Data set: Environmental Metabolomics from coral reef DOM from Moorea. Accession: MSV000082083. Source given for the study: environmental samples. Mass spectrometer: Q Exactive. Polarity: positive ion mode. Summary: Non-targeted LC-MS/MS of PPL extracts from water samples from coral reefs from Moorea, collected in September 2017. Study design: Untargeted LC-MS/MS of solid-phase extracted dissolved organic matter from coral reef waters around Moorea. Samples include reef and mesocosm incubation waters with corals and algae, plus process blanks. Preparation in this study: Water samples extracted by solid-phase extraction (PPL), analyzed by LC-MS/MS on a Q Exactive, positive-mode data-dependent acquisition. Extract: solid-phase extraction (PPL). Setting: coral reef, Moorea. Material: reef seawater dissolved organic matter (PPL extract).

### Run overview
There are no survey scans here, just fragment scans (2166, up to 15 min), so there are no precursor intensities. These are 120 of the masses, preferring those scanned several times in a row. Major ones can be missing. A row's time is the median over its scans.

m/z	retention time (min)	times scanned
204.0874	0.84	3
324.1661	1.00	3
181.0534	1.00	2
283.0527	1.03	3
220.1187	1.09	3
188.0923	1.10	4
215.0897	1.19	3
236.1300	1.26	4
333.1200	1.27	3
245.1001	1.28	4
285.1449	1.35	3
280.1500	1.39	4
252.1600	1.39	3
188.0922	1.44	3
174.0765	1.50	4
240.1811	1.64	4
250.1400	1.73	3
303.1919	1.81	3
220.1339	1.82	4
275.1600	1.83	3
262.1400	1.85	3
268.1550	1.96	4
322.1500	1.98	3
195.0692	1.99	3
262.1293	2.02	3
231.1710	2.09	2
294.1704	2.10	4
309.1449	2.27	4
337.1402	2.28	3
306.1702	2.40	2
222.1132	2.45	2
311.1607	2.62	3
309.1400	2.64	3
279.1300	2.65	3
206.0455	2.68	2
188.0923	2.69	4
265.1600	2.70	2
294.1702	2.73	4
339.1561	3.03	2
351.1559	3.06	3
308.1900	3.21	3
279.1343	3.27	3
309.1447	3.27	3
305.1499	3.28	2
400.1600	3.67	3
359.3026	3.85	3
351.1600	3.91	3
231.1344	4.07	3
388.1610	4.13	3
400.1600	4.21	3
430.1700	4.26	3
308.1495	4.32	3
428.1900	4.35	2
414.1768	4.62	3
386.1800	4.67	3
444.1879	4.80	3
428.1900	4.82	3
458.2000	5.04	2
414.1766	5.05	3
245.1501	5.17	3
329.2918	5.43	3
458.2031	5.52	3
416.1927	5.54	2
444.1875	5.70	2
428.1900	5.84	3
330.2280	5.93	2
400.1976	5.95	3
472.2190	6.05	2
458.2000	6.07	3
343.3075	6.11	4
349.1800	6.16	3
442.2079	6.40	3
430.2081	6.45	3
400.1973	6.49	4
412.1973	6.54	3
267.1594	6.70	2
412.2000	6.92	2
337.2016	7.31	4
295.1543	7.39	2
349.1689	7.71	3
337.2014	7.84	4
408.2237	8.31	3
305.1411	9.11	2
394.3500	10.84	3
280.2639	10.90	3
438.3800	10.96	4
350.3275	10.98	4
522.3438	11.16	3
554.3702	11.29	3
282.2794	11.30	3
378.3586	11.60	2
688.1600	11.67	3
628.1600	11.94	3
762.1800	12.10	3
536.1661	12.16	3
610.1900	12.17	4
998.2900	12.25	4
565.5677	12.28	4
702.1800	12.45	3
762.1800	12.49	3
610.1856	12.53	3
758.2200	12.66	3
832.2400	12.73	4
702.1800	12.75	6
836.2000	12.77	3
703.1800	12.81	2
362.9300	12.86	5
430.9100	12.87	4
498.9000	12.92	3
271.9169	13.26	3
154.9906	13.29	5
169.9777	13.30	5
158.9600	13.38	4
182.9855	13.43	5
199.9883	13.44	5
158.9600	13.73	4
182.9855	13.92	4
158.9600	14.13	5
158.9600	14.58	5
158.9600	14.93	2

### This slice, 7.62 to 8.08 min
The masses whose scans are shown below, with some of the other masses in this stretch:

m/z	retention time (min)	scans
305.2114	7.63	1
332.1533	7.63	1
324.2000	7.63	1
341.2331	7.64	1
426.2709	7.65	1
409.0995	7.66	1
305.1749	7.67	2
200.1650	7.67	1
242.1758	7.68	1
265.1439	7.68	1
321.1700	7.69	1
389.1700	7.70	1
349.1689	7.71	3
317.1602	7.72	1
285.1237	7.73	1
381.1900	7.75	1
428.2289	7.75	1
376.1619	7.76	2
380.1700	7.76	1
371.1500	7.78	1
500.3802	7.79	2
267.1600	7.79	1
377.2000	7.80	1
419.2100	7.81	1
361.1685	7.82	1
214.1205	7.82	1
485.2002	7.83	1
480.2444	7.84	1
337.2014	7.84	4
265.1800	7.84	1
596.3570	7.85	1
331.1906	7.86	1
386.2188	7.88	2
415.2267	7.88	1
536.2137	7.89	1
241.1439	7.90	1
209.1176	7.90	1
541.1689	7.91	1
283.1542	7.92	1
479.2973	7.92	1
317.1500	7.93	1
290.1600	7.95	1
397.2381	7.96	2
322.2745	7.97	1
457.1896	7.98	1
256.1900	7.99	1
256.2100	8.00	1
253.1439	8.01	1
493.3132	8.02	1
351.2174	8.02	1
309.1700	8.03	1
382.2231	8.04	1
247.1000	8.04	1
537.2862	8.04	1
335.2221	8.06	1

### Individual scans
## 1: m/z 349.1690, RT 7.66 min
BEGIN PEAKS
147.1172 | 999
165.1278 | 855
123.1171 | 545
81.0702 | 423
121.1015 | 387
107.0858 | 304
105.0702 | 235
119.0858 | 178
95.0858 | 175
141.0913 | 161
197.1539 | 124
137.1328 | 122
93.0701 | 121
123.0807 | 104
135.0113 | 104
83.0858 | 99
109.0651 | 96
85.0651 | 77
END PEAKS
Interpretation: Ranked ion formulas (unconfirmed): C16H29O6S+, score 0.74. Top candidate: [M+H]+ of C16H28O6S. If C16H29O6S+: assigned product ions: 197.1539 C12H21O2+, 165.1278 C11H17O+, 147.1172 C11H15+, 141.0913 C8H13O2+, 137.1328 C10H17+, 135.0113 C4H7O3S+, 123.1171 C9H15+, 123.0807 C8H11O+, 121.1015 C9H13+, 119.0858 C9H11+, 109.0651 C7H9O+, 107.0858 C8H11+, 105.0702 C8H9+, 95.0858 C7H11+, 93.0701 C7H9+, 85.0651 C5H9O+, 83.0858 C6H11+, 81.0702 C6H9+.

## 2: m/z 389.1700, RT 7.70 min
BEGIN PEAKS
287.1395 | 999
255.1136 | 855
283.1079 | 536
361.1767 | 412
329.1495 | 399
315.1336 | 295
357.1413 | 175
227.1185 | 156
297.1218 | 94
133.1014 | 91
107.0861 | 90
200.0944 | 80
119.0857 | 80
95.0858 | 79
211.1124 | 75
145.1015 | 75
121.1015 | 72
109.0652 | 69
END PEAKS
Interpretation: Ion C20H25N2O6+, likely [M+H]+ of C20H24N2O6; structure open.
Peak formulas, by exact mass: 361.1767 C19H25N2O5+; 329.1495 C18H21N2O4+; 315.1336 C17H19N2O4+; 287.1395 C16H19N2O3+; 283.1079 C16H15N2O3+; 255.1136 C15H15N2O2+; 227.1185 C14H15N2O+; 211.1124 C15H15O+; 145.1015 C11H13+; 133.1014 C10H13+; 121.1015 C9H13+; 119.0857 C9H11+; 109.0652 C7H9O+; 107.0861 C8H11+; 95.0858 C7H11+

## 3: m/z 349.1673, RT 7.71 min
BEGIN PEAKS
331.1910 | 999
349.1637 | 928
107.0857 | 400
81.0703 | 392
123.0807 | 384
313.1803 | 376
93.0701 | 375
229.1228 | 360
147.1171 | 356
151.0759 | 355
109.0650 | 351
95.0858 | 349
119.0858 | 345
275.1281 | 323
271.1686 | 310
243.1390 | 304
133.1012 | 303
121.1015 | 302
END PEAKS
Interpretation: Small ions: 151.0759 C9H11O2+, 147.1171 C11H15+, 133.1012 C10H13+, 123.0807 C8H11O+, 121.1015 C9H13+, 119.0858 C9H11+, 109.0650 C7H9O+, 107.0857 C8H11+, 95.0858 C7H11+, 93.0701 C7H9+, 81.0703 C6H9+.

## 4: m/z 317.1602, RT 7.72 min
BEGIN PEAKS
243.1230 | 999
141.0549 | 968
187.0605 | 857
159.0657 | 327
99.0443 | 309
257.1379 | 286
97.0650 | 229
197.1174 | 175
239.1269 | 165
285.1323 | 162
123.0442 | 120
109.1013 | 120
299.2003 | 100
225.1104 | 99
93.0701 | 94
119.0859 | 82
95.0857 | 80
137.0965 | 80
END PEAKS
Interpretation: Ion C15H25O7+, likely [M+H]+ of C15H24O7; structure open.
Peak formulas, by exact mass: 257.1379 C13H21O5+; 243.1230 C12H19O5+; 197.1174 C11H17O3+; 187.0605 C8H11O5+; 159.0657 C7H11O4+; 141.0549 C7H9O3+; 137.0965 C9H13O+; 123.0442 C7H7O2+; 119.0859 C9H11+; 109.1013 C8H13+; 99.0443 C5H7O2+; 97.0650 C6H9O+; 95.0857 C7H11+; 93.0701 C7H9+

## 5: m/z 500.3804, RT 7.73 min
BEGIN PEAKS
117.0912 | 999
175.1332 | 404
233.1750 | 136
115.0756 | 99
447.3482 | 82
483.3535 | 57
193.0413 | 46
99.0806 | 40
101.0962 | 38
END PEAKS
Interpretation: [M+NH4]+ of C24H50O9, probably PPG (8), CC(O)COC(C)COC(C)COC(C)COC(C)COC(C)COC(C)COC(C)CO. Likely class: Organooxygen compounds.
Candidates for C24H50O9 [M+NH4]+, with the chance of each: PPG (8), CC(O)COC(C)COC(C)COC(C)COC(C)COC(C)COC(C)COC(C)CO 0.75; OCCCOCCCOCCCOCCCOCCCOCCCOCCCOCCCO 0.05; CC(O)COC(C)COC(C)COC(C)COCC(C)OCC(C)OCC(C)OCC(C)O 0.04; other 0.16
Peak formulas, by exact mass: 483.3535 C24H51O9+; 233.1750 C12H25O4+; 175.1332 C9H19O3+; 117.0912 C6H13O2+; 115.0756 C6H11O2+; 99.0806 C6H11O+

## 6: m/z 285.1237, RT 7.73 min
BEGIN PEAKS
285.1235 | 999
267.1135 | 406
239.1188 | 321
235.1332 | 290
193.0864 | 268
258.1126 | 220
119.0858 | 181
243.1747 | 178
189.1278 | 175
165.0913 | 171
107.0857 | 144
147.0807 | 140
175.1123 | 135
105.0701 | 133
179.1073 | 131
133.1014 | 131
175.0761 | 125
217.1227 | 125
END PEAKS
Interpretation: Best ion formula, uncertain: C16H17N2O3+.
Peak formulas, by exact mass: 285.1235 precursor; 267.1135 C16H15N2O2+; 258.1126 C15H16NO3+; 239.1188 C15H15N2O+; 217.1227 C14H17O2+; 193.0864 C11H13O3+; 189.1278 C13H17O+; 175.1123 C12H15O+; 175.0761 C11H11O2+; 165.0913 C10H13O2+; 147.0807 C10H11O+; 133.1014 C10H13+; 119.0858 C9H11+; 107.0857 C8H11+; 105.0701 C8H9+

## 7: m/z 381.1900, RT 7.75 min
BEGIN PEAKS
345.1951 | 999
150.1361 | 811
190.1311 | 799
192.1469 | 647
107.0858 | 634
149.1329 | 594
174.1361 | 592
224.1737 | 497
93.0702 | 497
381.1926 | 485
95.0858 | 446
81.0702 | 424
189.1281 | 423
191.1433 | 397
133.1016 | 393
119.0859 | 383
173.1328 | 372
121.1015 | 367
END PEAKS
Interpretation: Ion C20H29O7+, likely [M+H]+ of C20H28O7; structure open. A better scan would help confirm this.
Peak formulas, by exact mass: 381.1926 precursor; 191.1433 C13H19O+; 189.1281 C13H17O+; 173.1328 C13H17+; 149.1329 C11H17+; 133.1016 C10H13+; 121.1015 C9H13+; 119.0859 C9H11+; 107.0858 C8H11+; 95.0858 C7H11+; 93.0702 C7H9+; 81.0702 C6H9+

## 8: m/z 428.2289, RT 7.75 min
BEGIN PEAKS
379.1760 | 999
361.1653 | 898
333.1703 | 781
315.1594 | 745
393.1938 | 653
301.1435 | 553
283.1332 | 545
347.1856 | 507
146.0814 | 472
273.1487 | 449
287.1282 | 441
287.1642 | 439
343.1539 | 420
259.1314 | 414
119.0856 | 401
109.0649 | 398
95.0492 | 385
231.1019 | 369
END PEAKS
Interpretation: The ion is C21H34NO8+.
Peak formulas, by exact mass: 379.1760 C20H27O7+; 361.1653 C20H25O6+; 347.1856 C20H27O5+; 343.1539 C20H23O5+; 333.1703 C19H25O5+; 315.1594 C19H23O4+; 301.1435 C18H21O4+; 287.1642 C18H23O3+; 283.1332 C18H19O3+; 231.1019 C14H15O3+; 119.0856 C9H11+; 109.0649 C7H9O+; 95.0492 C6H7O+

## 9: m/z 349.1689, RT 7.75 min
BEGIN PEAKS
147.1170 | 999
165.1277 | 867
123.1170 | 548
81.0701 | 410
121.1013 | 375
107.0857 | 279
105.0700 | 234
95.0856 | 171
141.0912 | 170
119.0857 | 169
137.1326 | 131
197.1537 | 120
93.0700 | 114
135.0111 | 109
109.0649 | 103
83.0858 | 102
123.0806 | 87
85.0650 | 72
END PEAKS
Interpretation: Ranked ion formulas (unconfirmed): C16H29O6S+, score 0.86. Top candidate: [M+H]+ of C16H28O6S. If C16H29O6S+: fragments: 197.1537 C12H21O2+, 165.1277 C11H17O+, 147.1170 C11H15+, 141.0912 C8H13O2+, 137.1326 C10H17+, 135.0111 C4H7O3S+, 123.1170 C9H15+, 123.0806 C8H11O+, 121.1013 C9H13+, 119.0857 C9H11+, 109.0649 C7H9O+, 107.0857 C8H11+, 105.0700 C8H9+, 95.0856 C7H11+, 93.0700 C7H9+, 85.0650 C5H9O+, 83.0858 C6H11+, 81.0701 C6H9+.

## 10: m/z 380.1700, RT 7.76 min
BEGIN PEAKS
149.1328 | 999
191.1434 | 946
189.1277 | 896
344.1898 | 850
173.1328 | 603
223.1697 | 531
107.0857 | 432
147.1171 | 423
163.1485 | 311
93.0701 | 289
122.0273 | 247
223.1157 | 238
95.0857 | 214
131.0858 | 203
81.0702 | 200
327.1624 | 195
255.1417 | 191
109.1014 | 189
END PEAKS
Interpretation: Small ions: 173.1328 C13H17+, 163.1485 C12H19+, 149.1328 C11H17+, 147.1171 C11H15+, 131.0858 C10H11+, 109.1014 C8H13+, 107.0857 C8H11+, 95.0857 C7H11+, 93.0701 C7H9+, 81.0702 C6H9+.

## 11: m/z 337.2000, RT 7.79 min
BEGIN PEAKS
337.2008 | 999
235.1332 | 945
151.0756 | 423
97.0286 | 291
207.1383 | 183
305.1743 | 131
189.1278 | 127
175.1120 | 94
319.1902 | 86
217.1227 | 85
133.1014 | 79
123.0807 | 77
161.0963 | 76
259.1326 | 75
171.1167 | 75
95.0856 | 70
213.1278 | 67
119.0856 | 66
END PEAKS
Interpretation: The ion is C19H29O5+.
Peak formulas, by exact mass: 337.2008 precursor; 319.1902 C19H27O4+; 305.1743 C18H25O4+; 259.1326 C16H19O3+; 235.1332 C14H19O3+; 217.1227 C14H17O2+; 207.1383 C13H19O2+; 189.1278 C13H17O+; 175.1120 C12H15O+; 171.1167 C13H15+; 161.0963 C11H13O+; 151.0756 C9H11O2+; 133.1014 C10H13+; 123.0807 C8H11O+; 119.0856 C9H11+; 97.0286 C5H5O2+; 95.0856 C7H11+

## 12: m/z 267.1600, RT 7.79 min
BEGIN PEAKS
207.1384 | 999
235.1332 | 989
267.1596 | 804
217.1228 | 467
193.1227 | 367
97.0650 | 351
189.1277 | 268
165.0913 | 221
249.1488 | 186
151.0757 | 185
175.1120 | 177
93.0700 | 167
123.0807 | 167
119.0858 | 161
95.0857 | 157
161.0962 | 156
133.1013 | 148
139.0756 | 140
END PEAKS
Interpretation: The ion is C15H23O4+.
Peak formulas, by exact mass: 267.1596 precursor; 249.1488 C15H21O3+; 235.1332 C14H19O3+; 217.1228 C14H17O2+; 207.1384 C13H19O2+; 193.1227 C12H17O2+; 189.1277 C13H17O+; 175.1120 C12H15O+; 165.0913 C10H13O2+; 161.0962 C11H13O+; 151.0757 C9H11O2+; 139.0756 C8H11O2+; 133.1013 C10H13+; 123.0807 C8H11O+; 119.0858 C9H11+; 97.0650 C6H9O+; 95.0857 C7H11+; 93.0700 C7H9+

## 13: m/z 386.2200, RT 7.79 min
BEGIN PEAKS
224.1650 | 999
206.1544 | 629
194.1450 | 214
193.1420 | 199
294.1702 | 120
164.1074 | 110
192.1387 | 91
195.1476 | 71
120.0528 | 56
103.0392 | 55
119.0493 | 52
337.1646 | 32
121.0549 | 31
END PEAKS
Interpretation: Ion C19H32NO7+, likely [M+H]+ of C19H31NO7; structure open.
Peak formulas, by exact mass: 294.1702 C16H24NO4+; 224.1650 C13H22NO2+; 206.1544 C13H20NO+; 192.1387 C12H18NO+; 164.1074 C10H14NO+; 119.0493 C8H7O+; 103.0392 C4H7O3+

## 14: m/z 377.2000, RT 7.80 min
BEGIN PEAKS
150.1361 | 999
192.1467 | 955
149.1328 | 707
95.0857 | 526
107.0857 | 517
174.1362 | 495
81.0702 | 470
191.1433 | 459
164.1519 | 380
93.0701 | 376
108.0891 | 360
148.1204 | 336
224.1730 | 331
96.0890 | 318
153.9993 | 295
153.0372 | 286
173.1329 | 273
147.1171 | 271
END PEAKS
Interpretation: Small ions: 173.1329 C13H17+, 149.1328 C11H17+, 147.1171 C11H15+, 107.0857 C8H11+, 95.0857 C7H11+, 93.0701 C7H9+, 81.0702 C6H9+.

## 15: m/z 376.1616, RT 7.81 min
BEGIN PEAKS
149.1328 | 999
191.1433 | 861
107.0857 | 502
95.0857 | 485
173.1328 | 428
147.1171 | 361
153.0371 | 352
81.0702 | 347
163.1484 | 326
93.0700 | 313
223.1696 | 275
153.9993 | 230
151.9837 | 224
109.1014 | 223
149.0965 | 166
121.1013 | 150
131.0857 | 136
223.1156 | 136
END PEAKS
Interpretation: Ion C17H30NO4S2+, likely [M+H]+ of C17H29NO4S2; structure open.
Peak formulas, by exact mass: 223.1696 C14H23O2+; 223.1156 C13H19OS+; 191.1433 C13H19O+; 173.1328 C13H17+; 163.1484 C12H19+; 153.9993 C3H8NO2S2+; 153.0371 C8H9OS+; 151.9837 C3H6NO2S2+; 149.1328 C11H17+; 149.0965 C10H13O+; 147.1171 C11H15+; 131.0857 C10H11+; 121.1013 C9H13+; 109.1014 C8H13+; 107.0857 C8H11+; 95.0857 C7H11+; 93.0700 C7H9+; 81.0702 C6H9+

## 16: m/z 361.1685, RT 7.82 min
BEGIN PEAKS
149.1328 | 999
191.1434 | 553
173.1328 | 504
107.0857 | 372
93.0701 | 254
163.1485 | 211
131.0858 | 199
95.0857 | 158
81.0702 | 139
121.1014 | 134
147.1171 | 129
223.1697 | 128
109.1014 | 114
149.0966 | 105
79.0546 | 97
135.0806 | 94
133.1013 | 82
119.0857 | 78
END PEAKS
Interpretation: Ranked ion formulas (unconfirmed): C17H29O6S+, score 0.85; C20H26ClN2O2+, score 0.08. If C17H29O6S+: assigned product ions: 223.1697 C14H23O2+, 191.1434 C13H19O+, 173.1328 C13H17+, 163.1485 C12H19+, 149.1328 C11H17+, 149.0966 C10H13O+, 147.1171 C11H15+, 135.0806 C9H11O+, 133.1013 C10H13+, 131.0858 C10H11+, 121.1014 C9H13+, 119.0857 C9H11+, 109.1014 C8H13+, 107.0857 C8H11+, 95.0857 C7H11+, 93.0701 C7H9+, 81.0702 C6H9+, 79.0546 C6H7+.

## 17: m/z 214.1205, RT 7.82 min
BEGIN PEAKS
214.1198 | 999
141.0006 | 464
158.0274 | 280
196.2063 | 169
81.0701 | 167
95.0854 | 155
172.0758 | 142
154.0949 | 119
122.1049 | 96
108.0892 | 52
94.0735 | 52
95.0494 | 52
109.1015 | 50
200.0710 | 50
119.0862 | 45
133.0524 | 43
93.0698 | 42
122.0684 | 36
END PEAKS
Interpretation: The ion is C12H17NNaO+. Another ion of the same compound would help confirm this.

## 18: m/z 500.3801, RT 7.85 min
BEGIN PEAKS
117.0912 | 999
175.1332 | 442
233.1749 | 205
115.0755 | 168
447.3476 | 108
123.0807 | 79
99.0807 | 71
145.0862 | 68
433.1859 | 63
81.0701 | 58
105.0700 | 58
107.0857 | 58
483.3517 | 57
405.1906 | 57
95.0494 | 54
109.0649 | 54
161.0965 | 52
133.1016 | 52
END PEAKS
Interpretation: Likely PPG (8), CC(O)COC(C)COC(C)COC(C)COC(C)COC(C)COC(C)COC(C)CO or a close isomer (C24H50O9, [M+NH4]+). Likely class: Organooxygen compounds.
Candidates for C24H50O9 [M+NH4]+, with the chance of each: PPG (8), CC(O)COC(C)COC(C)COC(C)COC(C)COC(C)COC(C)COC(C)CO 0.21; other 0.79
Peak formulas, by exact mass: 233.1749 C12H25O4+; 175.1332 C9H19O3+; 161.0965 C11H13O+; 145.0862 C7H13O3+; 133.1016 C10H13+; 123.0807 C8H11O+; 117.0912 C6H13O2+; 115.0755 C6H11O2+; 109.0649 C7H9O+; 107.0857 C8H11+; 105.0700 C8H9+; 99.0807 C6H11O+; 95.0494 C6H7O+; 81.0701 C6H9+

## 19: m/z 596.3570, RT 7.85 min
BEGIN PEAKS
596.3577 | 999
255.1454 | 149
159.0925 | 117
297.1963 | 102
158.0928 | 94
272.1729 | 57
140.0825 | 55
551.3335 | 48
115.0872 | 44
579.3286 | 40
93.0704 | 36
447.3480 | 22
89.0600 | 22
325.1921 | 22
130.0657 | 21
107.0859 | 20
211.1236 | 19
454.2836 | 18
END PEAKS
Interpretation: Ion C31H46N7O5+, likely [M+H]+ of C31H45N7O5; structure open.
Candidates for C31H45N7O5 [M+H]+, with the chance of each: kahalalide D, CC(C)CCCC1CC(=O)NC(Cc2c[nH]c3ccccc23)C(=O)N2CCCC2C(=O)NC(CCCN=C(N)N)C(=O)O1 0.58; CC(C)CCC=CCC(=O)NC(Cc1c[nH]c2ccccc12)C(=O)N1CCCC1C(=O)NC(CCCNC(=N)N)C(=O)O (in silico) 0.03; other 0.39
Peak formulas, by exact mass: 596.3577 precursor; 579.3286 C31H43N6O5+; 551.3335 C30H43N6O4+; 447.3480 C29H43N4+; 325.1921 C20H25N2O2+; 297.1963 C19H25N2O+; 272.1729 C11H22N5O3+; 255.1454 C11H19N4O3+; 211.1236 C14H15N2+; 159.0925 C10H11N2+; 158.0928 C6H12N3O2+; 140.0825 C6H10N3O+; 130.0657 C9H8N+; 115.0872 C5H11N2O+; 107.0859 C8H11+; 93.0704 C7H9+

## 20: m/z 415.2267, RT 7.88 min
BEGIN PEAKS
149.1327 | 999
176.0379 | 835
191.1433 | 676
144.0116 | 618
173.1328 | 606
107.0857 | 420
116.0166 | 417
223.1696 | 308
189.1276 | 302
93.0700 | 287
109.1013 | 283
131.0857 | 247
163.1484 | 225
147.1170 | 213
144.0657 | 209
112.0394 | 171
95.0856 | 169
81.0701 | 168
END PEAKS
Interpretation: Ranked ion formulas (unconfirmed): C20H35N2O5S+, score 0.66. Top candidate: [M+H]+ of C20H34N2O5S. If C20H35N2O5S+: fragment formulas: 223.1696 C14H23O2+, 191.1433 C13H19O+, 189.1276 C13H17O+, 176.0379 C6H10NO3S+, 173.1328 C13H17+, 163.1484 C12H19+, 149.1327 C11H17+, 147.1170 C11H15+, 144.0657 C6H10NO3+, 144.0116 C5H6NO2S+, 131.0857 C10H11+, 116.0166 C4H6NOS+, 112.0394 C5H6NO2+, 109.1013 C8H13+, 107.0857 C8H11+, 95.0856 C7H11+, 93.0700 C7H9+, 81.0701 C6H9+.

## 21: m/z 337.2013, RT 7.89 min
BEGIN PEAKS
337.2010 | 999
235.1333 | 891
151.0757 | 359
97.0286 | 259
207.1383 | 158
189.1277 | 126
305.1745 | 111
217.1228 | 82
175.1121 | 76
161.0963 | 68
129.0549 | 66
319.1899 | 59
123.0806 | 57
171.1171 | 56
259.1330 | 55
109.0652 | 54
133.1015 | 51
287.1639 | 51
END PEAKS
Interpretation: The ion is C19H29O5+.
Peak formulas, by exact mass: 337.2010 precursor; 319.1899 C19H27O4+; 305.1745 C18H25O4+; 287.1639 C18H23O3+; 259.1330 C16H19O3+; 235.1333 C14H19O3+; 217.1228 C14H17O2+; 207.1383 C13H19O2+; 189.1277 C13H17O+; 175.1121 C12H15O+; 171.1171 C13H15+; 161.0963 C11H13O+; 151.0757 C9H11O2+; 133.1015 C10H13+; 129.0549 C6H9O3+; 123.0806 C8H11O+; 109.0652 C7H9O+; 97.0286 C5H5O2+

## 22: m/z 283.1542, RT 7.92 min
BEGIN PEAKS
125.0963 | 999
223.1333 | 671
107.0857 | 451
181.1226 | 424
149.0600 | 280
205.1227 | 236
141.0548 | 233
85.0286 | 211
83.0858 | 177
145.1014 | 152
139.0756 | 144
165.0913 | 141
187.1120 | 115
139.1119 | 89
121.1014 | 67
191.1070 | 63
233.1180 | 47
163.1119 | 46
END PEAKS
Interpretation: Ion C15H23O5+, likely [M+H]+ of C15H22O5; structure open.
Peak formulas, by exact mass: 233.1180 C14H17O3+; 223.1333 C13H19O3+; 205.1227 C13H17O2+; 191.1070 C12H15O2+; 187.1120 C13H15O+; 181.1226 C11H17O2+; 165.0913 C10H13O2+; 163.1119 C11H15O+; 149.0600 C9H9O2+; 145.1014 C11H13+; 141.0548 C7H9O3+; 139.1119 C9H15O+; 139.0756 C8H11O2+; 125.0963 C8H13O+; 121.1014 C9H13+; 107.0857 C8H11+; 85.0286 C4H5O2+; 83.0858 C6H11+

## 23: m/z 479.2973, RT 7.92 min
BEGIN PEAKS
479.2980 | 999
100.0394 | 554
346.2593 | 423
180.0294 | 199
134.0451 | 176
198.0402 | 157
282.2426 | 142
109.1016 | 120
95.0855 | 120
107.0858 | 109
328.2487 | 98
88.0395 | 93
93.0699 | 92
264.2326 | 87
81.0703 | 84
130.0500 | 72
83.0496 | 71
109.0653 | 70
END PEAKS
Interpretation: Best ion formula, uncertain: C22H43N2O9+.
Peak formulas, by exact mass: 479.2980 precursor; 346.2593 C18H36NO5+; 328.2487 C18H34NO4+; 282.2426 C17H32NO2+; 264.2326 C17H30NO+; 198.0402 C8H8NO5+; 180.0294 C8H6NO4+; 134.0451 C4H8NO4+; 130.0500 C5H8NO3+; 109.1016 C8H13+; 109.0653 C7H9O+; 107.0858 C8H11+; 100.0394 C4H6NO2+; 95.0855 C7H11+; 93.0699 C7H9+; 88.0395 C3H6NO2+; 83.0496 C5H7O+; 81.0703 C6H9+

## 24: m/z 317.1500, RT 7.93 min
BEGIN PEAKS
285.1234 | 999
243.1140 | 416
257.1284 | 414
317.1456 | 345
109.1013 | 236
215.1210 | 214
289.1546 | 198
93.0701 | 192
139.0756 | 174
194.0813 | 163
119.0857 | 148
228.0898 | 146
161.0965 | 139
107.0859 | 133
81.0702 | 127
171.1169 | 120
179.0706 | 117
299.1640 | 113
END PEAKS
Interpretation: Ion C17H21N2O4+, likely [M+H]+ of C17H20N2O4; structure open.
Peak formulas, by exact mass: 289.1546 C16H21N2O3+; 285.1234 C16H17N2O3+; 257.1284 C15H17N2O2+; 243.1140 C14H15N2O2+; 228.0898 C13H12N2O2+•; 194.0813 C10H12NO3+; 179.0706 C10H11O3+; 171.1169 C13H15+; 161.0965 C11H13O+; 139.0756 C8H11O2+; 119.0857 C9H11+; 109.1013 C8H13+; 107.0859 C8H11+; 93.0701 C7H9+; 81.0702 C6H9+

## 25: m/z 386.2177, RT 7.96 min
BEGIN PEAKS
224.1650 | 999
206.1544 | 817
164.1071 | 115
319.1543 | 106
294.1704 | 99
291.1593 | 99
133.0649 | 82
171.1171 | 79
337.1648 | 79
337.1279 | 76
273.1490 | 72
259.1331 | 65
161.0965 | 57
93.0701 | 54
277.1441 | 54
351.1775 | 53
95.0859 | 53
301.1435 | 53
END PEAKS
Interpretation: Ion C19H32NO7+, likely [M+H]+ of C19H31NO7; structure open.
Peak formulas, by exact mass: 337.1648 C18H25O6+; 319.1543 C18H23O5+; 301.1435 C18H21O4+; 294.1704 C16H24NO4+; 291.1593 C17H23O4+; 277.1441 C16H21O4+; 273.1490 C17H21O3+; 259.1331 C16H19O3+; 224.1650 C13H22NO2+; 206.1544 C13H20NO+; 171.1171 C13H15+; 164.1071 C10H14NO+; 161.0965 C11H13O+; 133.0649 C9H9O+; 95.0859 C7H11+; 93.0701 C7H9+

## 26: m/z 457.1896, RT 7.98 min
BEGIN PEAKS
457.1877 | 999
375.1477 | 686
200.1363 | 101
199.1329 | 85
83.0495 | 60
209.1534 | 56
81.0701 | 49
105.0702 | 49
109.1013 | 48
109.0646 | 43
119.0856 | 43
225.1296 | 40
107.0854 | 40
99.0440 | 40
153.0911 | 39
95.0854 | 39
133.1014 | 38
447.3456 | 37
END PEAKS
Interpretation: Small ions: 133.1014 C10H13+, 119.0856 C9H11+, 109.1013 C8H13+, 109.0646 C7H9O+, 107.0854 C8H11+, 105.0702 C8H9+, 99.0440 C5H7O2+, 95.0854 C7H11+, 83.0495 C5H7O+, 81.0701 C6H9+. Ranked ion formulas (unconfirmed): C25H30ClN2O4+, score 0.19.

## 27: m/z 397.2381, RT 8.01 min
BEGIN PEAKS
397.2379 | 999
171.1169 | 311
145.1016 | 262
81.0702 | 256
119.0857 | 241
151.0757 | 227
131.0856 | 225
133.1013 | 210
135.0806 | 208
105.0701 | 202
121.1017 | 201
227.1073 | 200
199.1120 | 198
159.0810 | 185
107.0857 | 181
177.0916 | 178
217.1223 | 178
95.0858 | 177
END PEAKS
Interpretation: The ion is C25H33O4+.
Peak formulas, by exact mass: 397.2379 precursor; 227.1073 C15H15O2+; 217.1223 C14H17O2+; 199.1120 C14H15O+; 177.0916 C11H13O2+; 171.1169 C13H15+; 159.0810 C11H11O+; 151.0757 C9H11O2+; 145.1016 C11H13+; 135.0806 C9H11O+; 133.1013 C10H13+; 131.0856 C10H11+; 121.1017 C9H13+; 119.0857 C9H11+; 107.0857 C8H11+; 105.0701 C8H9+; 95.0858 C7H11+; 81.0702 C6H9+

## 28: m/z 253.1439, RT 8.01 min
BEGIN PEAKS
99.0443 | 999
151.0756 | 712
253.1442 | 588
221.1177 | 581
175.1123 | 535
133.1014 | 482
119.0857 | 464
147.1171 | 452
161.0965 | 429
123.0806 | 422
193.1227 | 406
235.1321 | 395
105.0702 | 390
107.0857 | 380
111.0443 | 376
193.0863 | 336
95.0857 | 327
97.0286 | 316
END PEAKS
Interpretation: The ion is C14H21O4+.
Peak formulas, by exact mass: 253.1442 precursor; 221.1177 C13H17O3+; 193.1227 C12H17O2+; 193.0863 C11H13O3+; 175.1123 C12H15O+; 161.0965 C11H13O+; 151.0756 C9H11O2+; 147.1171 C11H15+; 133.1014 C10H13+; 123.0806 C8H11O+; 119.0857 C9H11+; 111.0443 C6H7O2+; 107.0857 C8H11+; 105.0702 C8H9+; 99.0443 C5H7O2+; 97.0286 C5H5O2+; 95.0857 C7H11+

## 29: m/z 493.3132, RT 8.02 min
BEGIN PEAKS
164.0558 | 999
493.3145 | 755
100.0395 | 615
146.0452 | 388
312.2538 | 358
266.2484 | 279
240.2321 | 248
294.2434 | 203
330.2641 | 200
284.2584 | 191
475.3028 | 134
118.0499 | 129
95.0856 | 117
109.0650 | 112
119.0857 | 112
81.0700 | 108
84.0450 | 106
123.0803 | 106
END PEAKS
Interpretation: Neutral losses: H2O to 475.3028. Small ions: 146.0452 C5H8NO4+, 123.0803 C8H11O+, 119.0857 C9H11+, 118.0499 C4H8NO3+, 109.0650 C7H9O+, 100.0395 C4H6NO2+, 95.0856 C7H11+, 84.0450 C4H6NO+, 81.0700 C6H9+.

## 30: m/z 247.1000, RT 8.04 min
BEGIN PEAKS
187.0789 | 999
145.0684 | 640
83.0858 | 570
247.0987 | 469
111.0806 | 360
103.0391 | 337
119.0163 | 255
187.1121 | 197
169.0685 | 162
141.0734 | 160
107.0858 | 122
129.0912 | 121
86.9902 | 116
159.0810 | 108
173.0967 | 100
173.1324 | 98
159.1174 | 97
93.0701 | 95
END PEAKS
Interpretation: Best ion formula, uncertain: C11H19O4S+.
Peak formulas, by exact mass: 247.0987 precursor; 187.0789 C9H15O2S+; 169.0685 C9H13OS+; 159.0810 C11H11O+; 145.0684 C7H13OS+; 141.0734 C8H13S+; 129.0912 C7H13O2+; 119.0163 C4H7O2S+; 111.0806 C7H11O+; 107.0858 C8H11+; 103.0391 C4H7O3+; 93.0701 C7H9+; 86.9902 C3H3OS+; 83.0858 C6H11+

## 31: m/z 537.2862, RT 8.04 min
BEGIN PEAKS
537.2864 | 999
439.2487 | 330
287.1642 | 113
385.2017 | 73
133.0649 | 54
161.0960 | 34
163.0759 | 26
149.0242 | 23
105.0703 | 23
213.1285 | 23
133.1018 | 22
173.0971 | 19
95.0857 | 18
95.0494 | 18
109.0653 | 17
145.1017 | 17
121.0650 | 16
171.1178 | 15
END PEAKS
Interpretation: Best ion formula, uncertain: C32H41O7+.
Peak formulas, by exact mass: 537.2864 precursor; 439.2487 C27H35O5+; 385.2017 C23H29O5+; 287.1642 C18H23O3+; 213.1285 C15H17O+; 173.0971 C12H13O+; 171.1178 C13H15+; 163.0759 C10H11O2+; 161.0960 C11H13O+; 149.0242 C8H5O3+; 145.1017 C11H13+; 133.1018 C10H13+; 133.0649 C9H9O+; 121.0650 C8H9O+; 109.0653 C7H9O+; 105.0703 C8H9+; 95.0857 C7H11+; 95.0494 C6H7O+

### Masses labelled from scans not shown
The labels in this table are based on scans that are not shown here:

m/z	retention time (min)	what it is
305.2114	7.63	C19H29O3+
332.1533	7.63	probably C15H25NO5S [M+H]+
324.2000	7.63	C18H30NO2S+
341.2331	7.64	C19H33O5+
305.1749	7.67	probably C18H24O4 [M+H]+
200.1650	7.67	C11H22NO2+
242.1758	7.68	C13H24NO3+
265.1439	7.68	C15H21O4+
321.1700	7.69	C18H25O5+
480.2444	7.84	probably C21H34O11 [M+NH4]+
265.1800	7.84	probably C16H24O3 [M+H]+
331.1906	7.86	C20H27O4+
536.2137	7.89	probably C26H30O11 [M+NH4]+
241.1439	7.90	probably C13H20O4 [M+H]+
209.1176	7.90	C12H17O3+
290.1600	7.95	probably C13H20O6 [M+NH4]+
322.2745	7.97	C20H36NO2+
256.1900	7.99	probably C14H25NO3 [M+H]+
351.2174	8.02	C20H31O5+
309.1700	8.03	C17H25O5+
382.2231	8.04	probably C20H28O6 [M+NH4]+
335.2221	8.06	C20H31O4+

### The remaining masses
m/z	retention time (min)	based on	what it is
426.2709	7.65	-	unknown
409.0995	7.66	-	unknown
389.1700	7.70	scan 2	probably C20H24N2O6 [M+H]+
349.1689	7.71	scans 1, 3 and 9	unknown
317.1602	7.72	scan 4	probably C15H24O7 [M+H]+
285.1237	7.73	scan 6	tentatively C16H17N2O3+
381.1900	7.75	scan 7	probably C20H28O7 [M+H]+
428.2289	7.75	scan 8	C21H34NO8+
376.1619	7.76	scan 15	probably C17H29NO4S2 [M+H]+
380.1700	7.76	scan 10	unknown
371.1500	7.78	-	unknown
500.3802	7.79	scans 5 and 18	likely PPG (8), C24H50O9 [M+NH4]+, usually a lab contaminant
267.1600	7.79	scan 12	C15H23O4+
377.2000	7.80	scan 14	unknown
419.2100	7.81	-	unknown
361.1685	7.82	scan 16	unknown
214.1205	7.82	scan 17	probably C12H17NNaO+
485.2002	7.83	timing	probably [M+Na]+ of the molecule that gives 480.2444 (C21H34O11)
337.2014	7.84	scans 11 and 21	C19H29O5+
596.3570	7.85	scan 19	probably C31H45N7O5 [M+H]+
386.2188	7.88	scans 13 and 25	probably C19H31NO7 [M+H]+
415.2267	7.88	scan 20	unknown
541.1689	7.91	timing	probably [M+Na]+ of the molecule that gives 536.2137 (C26H30O11)
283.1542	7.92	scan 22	probably C15H22O5 [M+H]+
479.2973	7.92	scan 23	tentatively C22H43N2O9+
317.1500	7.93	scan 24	probably C17H20N2O4 [M+H]+
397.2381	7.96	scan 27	C25H33O4+
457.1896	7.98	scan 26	unknown
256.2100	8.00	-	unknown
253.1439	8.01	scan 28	C14H21O4+
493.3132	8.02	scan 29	unknown
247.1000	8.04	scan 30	tentatively C11H19O4S+
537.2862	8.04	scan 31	tentatively C32H41O7+

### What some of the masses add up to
- At 7.84 min, 2 masses probably come from one molecule, C21H34O11: 480.2444 [M+NH4]+ and 485.2002 [M+Na]+.
- At 7.89 min, 2 masses probably come from one molecule, C26H30O11: 536.2137 [M+NH4]+ and 541.1689 [M+Na]+.